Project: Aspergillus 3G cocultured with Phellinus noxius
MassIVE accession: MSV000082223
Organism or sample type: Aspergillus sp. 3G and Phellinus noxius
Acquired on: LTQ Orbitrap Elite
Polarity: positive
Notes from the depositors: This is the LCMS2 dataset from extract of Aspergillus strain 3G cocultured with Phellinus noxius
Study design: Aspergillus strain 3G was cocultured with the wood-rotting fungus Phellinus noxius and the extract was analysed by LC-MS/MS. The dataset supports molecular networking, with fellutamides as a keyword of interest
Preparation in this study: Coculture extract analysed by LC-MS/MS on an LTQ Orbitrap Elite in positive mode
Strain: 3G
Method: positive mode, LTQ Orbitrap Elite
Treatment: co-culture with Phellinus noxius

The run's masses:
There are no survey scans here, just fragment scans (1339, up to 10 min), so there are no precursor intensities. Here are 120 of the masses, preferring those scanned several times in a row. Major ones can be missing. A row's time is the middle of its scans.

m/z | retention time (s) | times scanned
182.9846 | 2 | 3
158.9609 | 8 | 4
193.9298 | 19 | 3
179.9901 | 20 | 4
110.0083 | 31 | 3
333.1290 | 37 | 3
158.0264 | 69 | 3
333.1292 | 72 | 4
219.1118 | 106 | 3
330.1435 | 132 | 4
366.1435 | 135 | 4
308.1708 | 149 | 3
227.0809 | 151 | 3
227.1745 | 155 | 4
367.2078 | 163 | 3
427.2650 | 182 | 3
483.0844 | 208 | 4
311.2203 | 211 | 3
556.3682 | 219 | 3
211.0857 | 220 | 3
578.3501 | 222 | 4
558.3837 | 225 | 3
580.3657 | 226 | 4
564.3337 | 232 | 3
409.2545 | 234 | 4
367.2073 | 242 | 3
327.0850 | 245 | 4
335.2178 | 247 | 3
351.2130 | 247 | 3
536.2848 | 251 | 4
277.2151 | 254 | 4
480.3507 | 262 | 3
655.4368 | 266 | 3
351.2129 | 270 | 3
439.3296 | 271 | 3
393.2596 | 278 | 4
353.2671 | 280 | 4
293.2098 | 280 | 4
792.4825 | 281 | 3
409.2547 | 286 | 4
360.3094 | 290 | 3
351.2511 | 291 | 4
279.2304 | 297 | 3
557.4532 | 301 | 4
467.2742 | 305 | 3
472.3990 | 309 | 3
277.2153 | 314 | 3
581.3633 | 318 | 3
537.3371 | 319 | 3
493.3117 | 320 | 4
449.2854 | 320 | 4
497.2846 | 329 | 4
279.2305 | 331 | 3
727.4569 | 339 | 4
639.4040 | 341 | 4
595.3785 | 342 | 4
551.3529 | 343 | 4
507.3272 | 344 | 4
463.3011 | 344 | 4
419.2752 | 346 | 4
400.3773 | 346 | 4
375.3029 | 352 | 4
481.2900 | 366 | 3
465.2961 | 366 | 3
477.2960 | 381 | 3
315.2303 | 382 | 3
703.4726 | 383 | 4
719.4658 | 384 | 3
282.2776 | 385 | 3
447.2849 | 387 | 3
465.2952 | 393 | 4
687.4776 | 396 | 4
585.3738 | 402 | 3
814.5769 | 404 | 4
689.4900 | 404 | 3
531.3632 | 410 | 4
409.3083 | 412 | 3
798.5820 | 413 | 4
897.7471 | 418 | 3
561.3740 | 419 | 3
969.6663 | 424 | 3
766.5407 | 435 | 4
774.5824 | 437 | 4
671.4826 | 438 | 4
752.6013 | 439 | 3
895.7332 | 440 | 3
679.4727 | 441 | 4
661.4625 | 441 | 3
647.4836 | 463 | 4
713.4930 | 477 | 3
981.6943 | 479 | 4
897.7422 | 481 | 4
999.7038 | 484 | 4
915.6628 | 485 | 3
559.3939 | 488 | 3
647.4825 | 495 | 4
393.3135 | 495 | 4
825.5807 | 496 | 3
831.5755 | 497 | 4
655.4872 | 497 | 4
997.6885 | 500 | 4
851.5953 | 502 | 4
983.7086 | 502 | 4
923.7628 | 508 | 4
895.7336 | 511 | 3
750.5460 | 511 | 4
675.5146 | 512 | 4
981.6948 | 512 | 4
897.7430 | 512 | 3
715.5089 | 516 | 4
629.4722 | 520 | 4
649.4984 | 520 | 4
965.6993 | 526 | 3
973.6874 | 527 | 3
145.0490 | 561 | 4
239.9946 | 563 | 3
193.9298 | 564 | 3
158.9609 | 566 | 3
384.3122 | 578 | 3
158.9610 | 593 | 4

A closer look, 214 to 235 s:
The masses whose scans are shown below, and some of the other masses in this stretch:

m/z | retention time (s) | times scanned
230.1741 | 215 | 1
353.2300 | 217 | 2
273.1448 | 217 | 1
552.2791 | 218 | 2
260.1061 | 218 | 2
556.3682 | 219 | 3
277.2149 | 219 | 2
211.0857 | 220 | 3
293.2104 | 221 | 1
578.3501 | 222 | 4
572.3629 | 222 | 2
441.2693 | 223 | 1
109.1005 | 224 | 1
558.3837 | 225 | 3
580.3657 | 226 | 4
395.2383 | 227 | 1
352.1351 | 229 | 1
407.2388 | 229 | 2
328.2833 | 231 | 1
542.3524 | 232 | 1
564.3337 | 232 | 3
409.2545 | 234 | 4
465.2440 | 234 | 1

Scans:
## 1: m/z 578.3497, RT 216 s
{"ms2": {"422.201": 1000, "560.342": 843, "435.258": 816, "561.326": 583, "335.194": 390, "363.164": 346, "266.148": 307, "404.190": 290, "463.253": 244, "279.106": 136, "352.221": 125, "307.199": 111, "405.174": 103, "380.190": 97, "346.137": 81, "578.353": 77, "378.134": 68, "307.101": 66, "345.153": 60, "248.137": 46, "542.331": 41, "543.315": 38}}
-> [M+Na]+ of C27H49N5O7; a weak lead is CCCCCCCCCC(O)CC(=O)NC(CC(N)=O)C(=O)NC(CCC(N)=O)C(=O)NC(C=O)CC(C)C or something close to it. (p = 0.50). Class: Carboxylic acids and derivatives.
Annotated peaks:
578.353 precursor
561.326 C27H46N4NaO7+
560.342 C27H47N5NaO6+
463.253 C21H36N4NaO6+
435.258 C20H36N4NaO5+
422.201 C17H29N5NaO6+
405.174 C17H26N4NaO6+
404.190 C17H27N5NaO5+
380.190 C15H27N5NaO5+
363.164 C15H24N4NaO5+
352.221 C16H31N3NaO4+
346.137 C15H21N3NaO5+
345.153 C15H22N4NaO4+
335.194 C16H28N2NaO4+
307.199 C15H28N2NaO3+
307.101 C11H16N4NaO5+
279.106 C10H16N4NaO4+
266.148 C11H21N3NaO3+
248.137 C11H19N3NaO2+
Structure candidates for C27H49N5O7 [M+Na]+, most likely first:
0.41 CCCCCCCCCC(O)CC(=O)NC(CC(N)=O)C(=O)NC(CCC(N)=O)C(=O)NC(C=O)CC(C)C
0.59 none of these

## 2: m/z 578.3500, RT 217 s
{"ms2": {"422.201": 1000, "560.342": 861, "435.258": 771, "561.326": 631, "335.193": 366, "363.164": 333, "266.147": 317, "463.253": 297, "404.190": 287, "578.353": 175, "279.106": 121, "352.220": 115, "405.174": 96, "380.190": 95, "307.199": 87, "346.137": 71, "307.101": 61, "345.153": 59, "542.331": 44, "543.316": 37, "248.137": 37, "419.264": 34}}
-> [M+Na]+ of C27H49N5O7; a weak lead is CCCCCCCCCC(O)CC(=O)NC(CC(N)=O)C(=O)NC(CCC(N)=O)C(=O)NC(C=O)CC(C)C or something close to it. (p = 0.50). Class: Carboxylic acids and derivatives.
Annotated peaks:
578.353 precursor
561.326 C27H46N4NaO7+
560.342 C27H47N5NaO6+
463.253 C21H36N4NaO6+
435.258 C20H36N4NaO5+
422.201 C17H29N5NaO6+
405.174 C17H26N4NaO6+
404.190 C17H27N5NaO5+
380.190 C15H27N5NaO5+
363.164 C15H24N4NaO5+
352.220 C16H31N3NaO4+
346.137 C15H21N3NaO5+
345.153 C15H22N4NaO4+
335.193 C16H28N2NaO4+
307.199 C15H28N2NaO3+
307.101 C11H16N4NaO5+
279.106 C10H16N4NaO4+
266.147 C11H21N3NaO3+
Structure candidates for C27H49N5O7 [M+Na]+, most likely first:
0.41 CCCCCCCCCC(O)CC(=O)NC(CC(N)=O)C(=O)NC(CCC(N)=O)C(=O)NC(C=O)CC(C)C
0.59 none of these

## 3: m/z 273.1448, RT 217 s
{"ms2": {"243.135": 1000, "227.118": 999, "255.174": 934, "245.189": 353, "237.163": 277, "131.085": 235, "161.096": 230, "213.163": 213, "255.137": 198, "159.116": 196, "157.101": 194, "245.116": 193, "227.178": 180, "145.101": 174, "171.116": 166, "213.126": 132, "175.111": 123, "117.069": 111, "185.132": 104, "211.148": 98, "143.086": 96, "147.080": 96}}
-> Tentative composition C15H22NaO3+.

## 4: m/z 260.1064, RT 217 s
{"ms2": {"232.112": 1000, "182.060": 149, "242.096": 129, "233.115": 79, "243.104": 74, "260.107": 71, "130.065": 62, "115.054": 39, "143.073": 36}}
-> Composition C18H14NO+; not identified further. (p = 1.00).
Annotated peaks:
260.107 precursor
242.096 C18H12N+
232.112 C17H14N+
182.060 C12H8NO+
130.065 C9H8N+

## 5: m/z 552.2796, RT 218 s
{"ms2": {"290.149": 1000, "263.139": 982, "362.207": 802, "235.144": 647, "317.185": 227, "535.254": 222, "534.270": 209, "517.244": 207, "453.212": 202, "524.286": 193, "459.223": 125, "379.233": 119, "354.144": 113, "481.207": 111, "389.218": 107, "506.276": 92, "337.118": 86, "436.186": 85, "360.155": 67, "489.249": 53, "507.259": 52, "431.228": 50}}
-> C29H38N5O6+; most likely C29H37N5O6 as [M+H]+. No structure assigned. (p = 0.99). Class: Carboxylic acids and derivatives.
Annotated peaks:
535.254 C29H35N4O6+
534.270 C29H36N5O5+
524.286 C28H38N5O5+
517.244 C29H33N4O5+
507.259 C28H35N4O5+
506.276 C28H36N5O4+
489.249 C28H33N4O4+
481.207 C25H29N4O6+
459.223 C23H31N4O6+
453.212 C24H29N4O5+
436.186 C24H26N3O5+
431.228 C22H31N4O5+
389.218 C20H29N4O4+
379.233 C19H31N4O4+
362.207 C19H28N3O4+
360.155 C18H22N3O5+
354.144 C19H20N3O4+
337.118 C19H17N2O4+
317.185 C18H25N2O3+
290.149 C15H20N3O3+
263.139 C14H19N2O3+
235.144 C13H19N2O2+

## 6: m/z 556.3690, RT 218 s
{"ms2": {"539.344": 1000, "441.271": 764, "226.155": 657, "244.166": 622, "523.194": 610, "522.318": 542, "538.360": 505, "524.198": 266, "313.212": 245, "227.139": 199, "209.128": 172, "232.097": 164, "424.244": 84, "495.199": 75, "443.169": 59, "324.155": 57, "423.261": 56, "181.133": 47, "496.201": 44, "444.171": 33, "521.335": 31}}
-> Elutes with scan 1, and together they fit one molecule, C27H49N5O7, as [M+Na]+ there and [M+H]+ here. The ion is then C27H50N5O7+.
Annotated peaks:
539.344 C27H47N4O7+
538.360 C27H48N5O6+
441.271 C21H37N4O6+
424.244 C21H34N3O6+
324.155 C15H22N3O5+
313.212 C16H29N2O4+
244.166 C11H22N3O3+
232.097 C13H14NO3+
227.139 C11H19N2O3+
226.155 C11H20N3O2+
209.128 C11H17N2O2+
181.133 C10H17N2O+
Structure candidates for C27H49N5O7 [M+H]+, most likely first:
0.40 CCCCCCCCCC(O)CC(=O)NC(CC(N)=O)C(=O)NC(CCC(N)=O)C(=O)NC(C=O)CC(C)C
0.10 CC(C)CC(C=O)NC(=O)C(CCC(N)=O)NC(=O)C(CC(N)=O)NC(=O)CCCCCCCCCCCO
0.05 CCCCCCCCCCC(O)C(=O)NC(CC(N)=O)C(=O)NC(CCC(N)=O)C(=O)NC(C=O)CC(C)C
0.45 none of these

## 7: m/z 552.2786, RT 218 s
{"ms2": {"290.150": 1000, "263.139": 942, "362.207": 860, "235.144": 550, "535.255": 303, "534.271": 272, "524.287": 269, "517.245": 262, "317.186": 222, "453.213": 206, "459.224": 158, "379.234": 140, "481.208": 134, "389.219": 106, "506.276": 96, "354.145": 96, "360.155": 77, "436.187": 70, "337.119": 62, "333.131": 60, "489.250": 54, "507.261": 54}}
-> C29H38N5O6+; most likely C29H37N5O6 as [M+H]+. No structure assigned. (p = 0.99).
Annotated peaks:
535.255 C29H35N4O6+
534.271 C29H36N5O5+
524.287 C28H38N5O5+
517.245 C29H33N4O5+
507.261 C28H35N4O5+
506.276 C28H36N5O4+
489.250 C28H33N4O4+
481.208 C25H29N4O6+
459.224 C23H31N4O6+
453.213 C24H29N4O5+
436.187 C24H26N3O5+
389.219 C20H29N4O4+
379.234 C19H31N4O4+
362.207 C19H28N3O4+
360.155 C18H22N3O5+
354.145 C19H20N3O4+
337.119 C19H17N2O4+
317.186 C18H25N2O3+
290.150 C15H20N3O3+
263.139 C14H19N2O3+
235.144 C13H19N2O2+

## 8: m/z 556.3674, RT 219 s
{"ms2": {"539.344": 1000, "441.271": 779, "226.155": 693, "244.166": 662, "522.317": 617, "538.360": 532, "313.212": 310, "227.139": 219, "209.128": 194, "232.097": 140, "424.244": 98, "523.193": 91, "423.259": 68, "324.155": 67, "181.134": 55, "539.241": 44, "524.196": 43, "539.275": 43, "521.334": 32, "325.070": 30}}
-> Appears at about the same time as scan 1, and the two masses fit one molecule, C27H49N5O7, as [M+Na]+ there and [M+H]+ here. [M+H]+ of C27H49N5O7; a weak lead is CCCCCCCCCC(O)CC(=O)NC(CC(N)=O)C(=O)NC(CCC(N)=O)C(=O)NC(C=O)CC(C)C or something close to it. (p = 0.50). Class: Carboxylic acids and derivatives.
Annotated peaks:
539.344 C27H47N4O7+
538.360 C27H48N5O6+
441.271 C21H37N4O6+
424.244 C21H34N3O6+
423.259 C21H35N4O5+
324.155 C15H22N3O5+
313.212 C16H29N2O4+
244.166 C11H22N3O3+
232.097 C13H14NO3+
227.139 C11H19N2O3+
226.155 C11H20N3O2+
209.128 C11H17N2O2+
181.134 C10H17N2O+
Structure candidates for C27H49N5O7 [M+H]+, most likely first:
0.40 CCCCCCCCCC(O)CC(=O)NC(CC(N)=O)C(=O)NC(CCC(N)=O)C(=O)NC(C=O)CC(C)C
0.10 CC(C)CC(C=O)NC(=O)C(CCC(N)=O)NC(=O)C(CC(N)=O)NC(=O)CCCCCCCCCCCO
0.05 CCCCCCCCCCC(O)C(=O)NC(CC(N)=O)C(=O)NC(CCC(N)=O)C(=O)NC(C=O)CC(C)C
0.45 none of these

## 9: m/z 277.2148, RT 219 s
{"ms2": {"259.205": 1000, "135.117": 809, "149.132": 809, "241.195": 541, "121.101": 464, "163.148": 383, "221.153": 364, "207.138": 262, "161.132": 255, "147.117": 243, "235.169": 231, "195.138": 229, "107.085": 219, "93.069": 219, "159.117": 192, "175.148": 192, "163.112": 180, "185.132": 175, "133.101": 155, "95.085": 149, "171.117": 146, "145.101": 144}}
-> Composition C18H29O2+; not identified further. (p = 1.00). Class: Fatty Acyls. Possibly formed in the source.
Annotated peaks:
259.205 C18H27O+
241.195 C18H25+
235.169 C15H23O2+
221.153 C14H21O2+
207.138 C13H19O2+
195.138 C12H19O2+
175.148 C13H19+
163.148 C12H19+
163.112 C11H15O+
161.132 C12H17+
159.117 C12H15+
149.132 C11H17+
147.117 C11H15+
145.101 C11H13+
135.117 C10H15+
133.101 C10H13+
121.101 C9H13+
107.085 C8H11+
95.085 C7H11+
93.069 C7H9+

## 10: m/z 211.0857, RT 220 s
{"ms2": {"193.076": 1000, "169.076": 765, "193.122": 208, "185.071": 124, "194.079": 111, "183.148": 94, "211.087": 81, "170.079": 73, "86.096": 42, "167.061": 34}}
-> [M+H]+ of C13H10N2O, probably 1-acetyl beta carboline, CC(=O)c1nccc2c1[nH]c1ccccc12. (p = 0.72).
Annotated peaks:
211.087 precursor
193.076 C13H9N2+
185.071 C11H9N2O+
169.076 C11H9N2+
Structure candidates for C13H10N2O [M+H]+, most likely first:
0.72 1-acetyl beta carboline, CC(=O)c1nccc2c1[nH]c1ccccc12
0.05 1-(9H-pyrido[3,4-b]indol-4-yl)ethanone, CC(=O)c1cncc2[nH]c3ccccc3c12
0.23 none of these

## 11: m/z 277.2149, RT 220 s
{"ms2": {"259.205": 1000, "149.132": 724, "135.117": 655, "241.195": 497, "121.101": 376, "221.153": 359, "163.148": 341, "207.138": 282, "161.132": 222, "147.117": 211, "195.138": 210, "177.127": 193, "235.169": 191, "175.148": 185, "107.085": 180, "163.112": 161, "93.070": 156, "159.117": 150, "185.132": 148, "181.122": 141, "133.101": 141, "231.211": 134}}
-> Composition C18H29O2+; not identified further. Possibly formed in the source. (p = 1.00).
Annotated peaks:
259.205 C18H27O+
241.195 C18H25+
235.169 C15H23O2+
231.211 C17H27+
221.153 C14H21O2+
207.138 C13H19O2+
195.138 C12H19O2+
181.122 C11H17O2+
177.127 C12H17O+
175.148 C13H19+
163.148 C12H19+
163.112 C11H15O+
161.132 C12H17+
159.117 C12H15+
149.132 C11H17+
147.117 C11H15+
135.117 C10H15+
133.101 C10H13+
121.101 C9H13+
107.085 C8H11+
93.070 C7H9+

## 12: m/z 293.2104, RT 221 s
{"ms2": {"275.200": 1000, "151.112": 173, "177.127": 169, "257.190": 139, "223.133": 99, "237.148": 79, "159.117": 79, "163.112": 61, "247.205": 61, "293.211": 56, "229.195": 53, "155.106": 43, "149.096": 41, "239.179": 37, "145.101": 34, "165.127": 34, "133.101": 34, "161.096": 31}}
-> Composition C18H29O3+; not identified further. (p = 0.99).
Annotated peaks:
293.211 precursor
275.200 C18H27O2+
257.190 C18H25O+
247.205 C17H27O+
237.148 C14H21O3+
229.195 C17H25+
223.133 C13H19O3+
177.127 C12H17O+
163.112 C11H15O+
159.117 C12H15+
155.106 C9H15O2+
151.112 C10H15O+
149.096 C10H13O+

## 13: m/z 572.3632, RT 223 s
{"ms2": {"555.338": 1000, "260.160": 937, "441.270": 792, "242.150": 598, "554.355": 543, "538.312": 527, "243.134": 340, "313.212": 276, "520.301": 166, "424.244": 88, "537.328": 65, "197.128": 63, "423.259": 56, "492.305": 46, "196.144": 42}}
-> [M+H]+ of C27H49N5O8; a weak lead is Fellutamide A, CCCCCCCCCC(O)CC(=O)NC(CC(N)=O)C(=O)NC(C(=O)NC(C=O)CC(C)C)C(O)CC(N)=O or something close to it. (p = 0.50).
Annotated peaks:
555.338 C27H47N4O8+
554.355 C27H48N5O7+
537.328 C27H45N4O7+
492.305 C26H42N3O6+
441.270 C21H37N4O6+
424.244 C21H34N3O6+
423.259 C21H35N4O5+
313.212 C16H29N2O4+
260.160 C11H22N3O4+
243.134 C11H19N2O4+
242.150 C11H20N3O3+
197.128 C10H17N2O2+
196.144 C10H18N3O+
Structure candidates for C27H49N5O8 [M+H]+, most likely first:
0.21 Fellutamide A, CCCCCCCCCC(O)CC(=O)NC(CC(N)=O)C(=O)NC(C(=O)NC(C=O)CC(C)C)C(O)CC(N)=O
0.13 CCCCCCCCCC(O)CC(=O)NC(CC(N)=O)C(=O)NC(CCC(N)=O)C(=O)NC(CC(C)C)C(=O)O
0.66 none of these

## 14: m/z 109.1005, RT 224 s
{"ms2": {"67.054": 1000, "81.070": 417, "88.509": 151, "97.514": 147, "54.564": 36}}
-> Composition C8H13+; not identified further. (p = 1.00).
Annotated peaks:
81.070 C6H9+
67.054 C5H7+

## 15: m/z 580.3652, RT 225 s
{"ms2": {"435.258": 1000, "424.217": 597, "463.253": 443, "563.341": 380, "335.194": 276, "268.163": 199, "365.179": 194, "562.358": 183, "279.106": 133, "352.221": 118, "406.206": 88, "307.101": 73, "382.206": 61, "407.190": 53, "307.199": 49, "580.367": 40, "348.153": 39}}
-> C27H51N5NaO7+; most likely C27H51N5O7 as [M+Na]+. No structure assigned. (p = 1.00).
Annotated peaks:
580.367 precursor
563.341 C27H48N4NaO7+
562.358 C27H49N5NaO6+
463.253 C21H36N4NaO6+
435.258 C20H36N4NaO5+
424.217 C17H31N5NaO6+
407.190 C17H28N4NaO6+
406.206 C17H29N5NaO5+
382.206 C15H29N5NaO5+
365.179 C15H26N4NaO5+
352.221 C16H31N3NaO4+
335.194 C16H28N2NaO4+
307.199 C15H28N2NaO3+
307.101 C11H16N4NaO5+
279.106 C10H16N4NaO4+
268.163 C11H23N3NaO3+
Structure candidates for C27H51N5O7 [M+Na]+, most likely first:
0.49 CCCCCCCCCC(O)CC(=O)NC(CC(N)=O)C(=O)NC(CCC(N)=O)C(=O)NC(CO)CC(C)C
0.08 Penicimutalide C/D, CCCCCCCCCC(O)CC(=O)NC(CC(N)=O)C(=O)NC(CCC(N)=O)C(=O)NC(CC(C)C)OC
0.43 none of these

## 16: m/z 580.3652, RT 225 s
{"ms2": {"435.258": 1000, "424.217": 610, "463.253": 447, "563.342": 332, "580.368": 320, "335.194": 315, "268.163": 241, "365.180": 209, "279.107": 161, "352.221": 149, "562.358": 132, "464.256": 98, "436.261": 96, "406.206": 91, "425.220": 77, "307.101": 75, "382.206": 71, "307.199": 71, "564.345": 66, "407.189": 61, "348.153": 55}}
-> C27H51N5NaO7+; most likely C27H51N5O7 as [M+Na]+. No structure assigned. (p = 1.00). Class: Carboxylic acids and derivatives.
Annotated peaks:
580.368 precursor
563.342 C27H48N4NaO7+
562.358 C27H49N5NaO6+
463.253 C21H36N4NaO6+
435.258 C20H36N4NaO5+
424.217 C17H31N5NaO6+
407.189 C17H28N4NaO6+
382.206 C15H29N5NaO5+
365.180 C15H26N4NaO5+
352.221 C16H31N3NaO4+
348.153 C15H23N3NaO5+
335.194 C16H28N2NaO4+
307.199 C15H28N2NaO3+
307.101 C11H16N4NaO5+
279.107 C10H16N4NaO4+
268.163 C11H23N3NaO3+
Structure candidates for C27H51N5O7 [M+Na]+, most likely first:
0.49 CCCCCCCCCC(O)CC(=O)NC(CC(N)=O)C(=O)NC(CCC(N)=O)C(=O)NC(CO)CC(C)C
0.08 Penicimutalide C/D, CCCCCCCCCC(O)CC(=O)NC(CC(N)=O)C(=O)NC(CCC(N)=O)C(=O)NC(CC(C)C)OC
0.43 none of these

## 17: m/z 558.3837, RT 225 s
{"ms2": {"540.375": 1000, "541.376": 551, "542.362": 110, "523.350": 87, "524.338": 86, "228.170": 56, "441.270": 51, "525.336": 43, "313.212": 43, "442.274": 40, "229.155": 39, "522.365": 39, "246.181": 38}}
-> Appears at about the same time as scan 15, and together they fit one molecule, C27H51N5O7, as [M+Na]+ there and [M+H]+ here. That would make the ion C27H52N5O7+.
Annotated peaks:
540.375 C27H50N5O6+
441.270 C21H37N4O6+
313.212 C16H29N2O4+
228.170 C11H22N3O2+

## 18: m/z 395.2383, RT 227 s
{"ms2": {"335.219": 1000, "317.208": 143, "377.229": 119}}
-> C20H36NaO6+; most likely C20H36O6 as [M+Na]+. No structure assigned. (p = 0.99).
Annotated peaks:
377.229 C20H34NaO5+
335.219 C18H32NaO4+
317.208 C18H30NaO3+

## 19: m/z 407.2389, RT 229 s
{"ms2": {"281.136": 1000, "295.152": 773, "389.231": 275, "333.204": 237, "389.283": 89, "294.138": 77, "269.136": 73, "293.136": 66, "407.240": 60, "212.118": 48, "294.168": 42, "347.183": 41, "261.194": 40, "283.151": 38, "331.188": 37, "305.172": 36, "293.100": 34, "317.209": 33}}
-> Tentative composition C21H36NaO6+. (p = 0.71).
Annotated peaks:
407.240 precursor
347.183 C18H28NaO5+
333.204 C18H30NaO4+
295.152 C14H24NaO5+
293.136 C14H22NaO5+
281.136 C13H22NaO5+
269.136 C12H22NaO5+

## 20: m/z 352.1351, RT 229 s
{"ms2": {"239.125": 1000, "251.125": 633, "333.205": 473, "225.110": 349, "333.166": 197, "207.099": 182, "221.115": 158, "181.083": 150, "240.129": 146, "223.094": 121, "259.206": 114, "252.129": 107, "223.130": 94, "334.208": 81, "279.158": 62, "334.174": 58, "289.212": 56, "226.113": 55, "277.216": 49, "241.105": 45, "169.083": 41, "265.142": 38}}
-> Tentative composition C15H23NNaO7+. (p = 0.59).
Annotated peaks:
251.125 C12H20NaO4+
241.105 C10H18NaO5+
239.125 C11H20NaO4+
225.110 C10H18NaO4+
223.130 C11H20NaO3+
223.094 C10H16NaO4+
221.115 C11H18NaO3+
207.099 C10H16NaO3+
181.083 C8H14NaO3+
169.083 C7H14NaO3+

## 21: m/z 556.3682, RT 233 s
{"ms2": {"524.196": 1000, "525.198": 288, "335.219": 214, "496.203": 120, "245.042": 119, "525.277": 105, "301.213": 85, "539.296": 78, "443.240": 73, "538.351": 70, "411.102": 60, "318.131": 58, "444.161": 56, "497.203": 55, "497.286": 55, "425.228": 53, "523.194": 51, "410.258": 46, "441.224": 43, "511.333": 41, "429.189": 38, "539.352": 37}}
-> This mass peaks at the same time as that of scan 1, and the two masses fit one molecule, C27H49N5O7, as [M+Na]+ there and [M+H]+ here. That would make the ion C27H50N5O7+.

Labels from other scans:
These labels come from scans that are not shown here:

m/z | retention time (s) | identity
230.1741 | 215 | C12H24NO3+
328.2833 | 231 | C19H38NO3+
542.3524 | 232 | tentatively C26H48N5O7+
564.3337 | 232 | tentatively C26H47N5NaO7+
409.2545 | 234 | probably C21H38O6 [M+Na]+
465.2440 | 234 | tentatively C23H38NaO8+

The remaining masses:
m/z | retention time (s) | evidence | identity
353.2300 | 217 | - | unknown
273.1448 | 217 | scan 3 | tentatively C15H22NaO3+
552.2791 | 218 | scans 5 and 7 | probably C29H37N5O6 [M+H]+
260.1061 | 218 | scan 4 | C18H14NO+
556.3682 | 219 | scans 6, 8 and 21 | tentatively CCCCCCCCCC(O)CC(=O)NC(CC(N)=O)C(=O)NC(CCC(N)=O)C(=O)NC(C=O)CC(C)C or an isomer, C27H49N5O7 [M+H]+
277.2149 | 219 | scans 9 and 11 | C18H29O2+
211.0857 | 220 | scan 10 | likely 1-acetyl beta carboline, C13H10N2O [M+H]+
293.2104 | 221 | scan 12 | C18H29O3+
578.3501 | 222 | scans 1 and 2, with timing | probably [M+Na]+ of the molecule that gives 556.3682 (C27H49N5O7)
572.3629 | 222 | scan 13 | tentatively Fellutamide A or an isomer, C27H49N5O8 [M+H]+
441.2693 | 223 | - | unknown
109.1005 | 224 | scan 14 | C8H13+
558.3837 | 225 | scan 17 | probably C27H51N5O7 [M+H]+
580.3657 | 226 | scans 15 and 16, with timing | probably [M+Na]+ of the molecule that gives 558.3837 (C27H51N5O7)
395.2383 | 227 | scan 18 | probably C20H36O6 [M+Na]+
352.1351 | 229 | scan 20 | tentatively C15H23NNaO7+
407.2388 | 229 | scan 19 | tentatively C21H36NaO6+

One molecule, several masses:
- At 219 s, 2 masses probably come from one molecule, tentatively CCCCCCCCCC(O)CC(=O)NC(CC(N)=O)C(=O)NC(CCC(N)=O)C(=O)NC(C=O)CC(C)C or an isomer (C27H49N5O7): 556.3682 [M+H]+ and 578.3501 [M+Na]+.
- At 225 s, 2 masses probably come from one molecule, C27H51N5O7: 558.3837 [M+H]+ and 580.3657 [M+Na]+.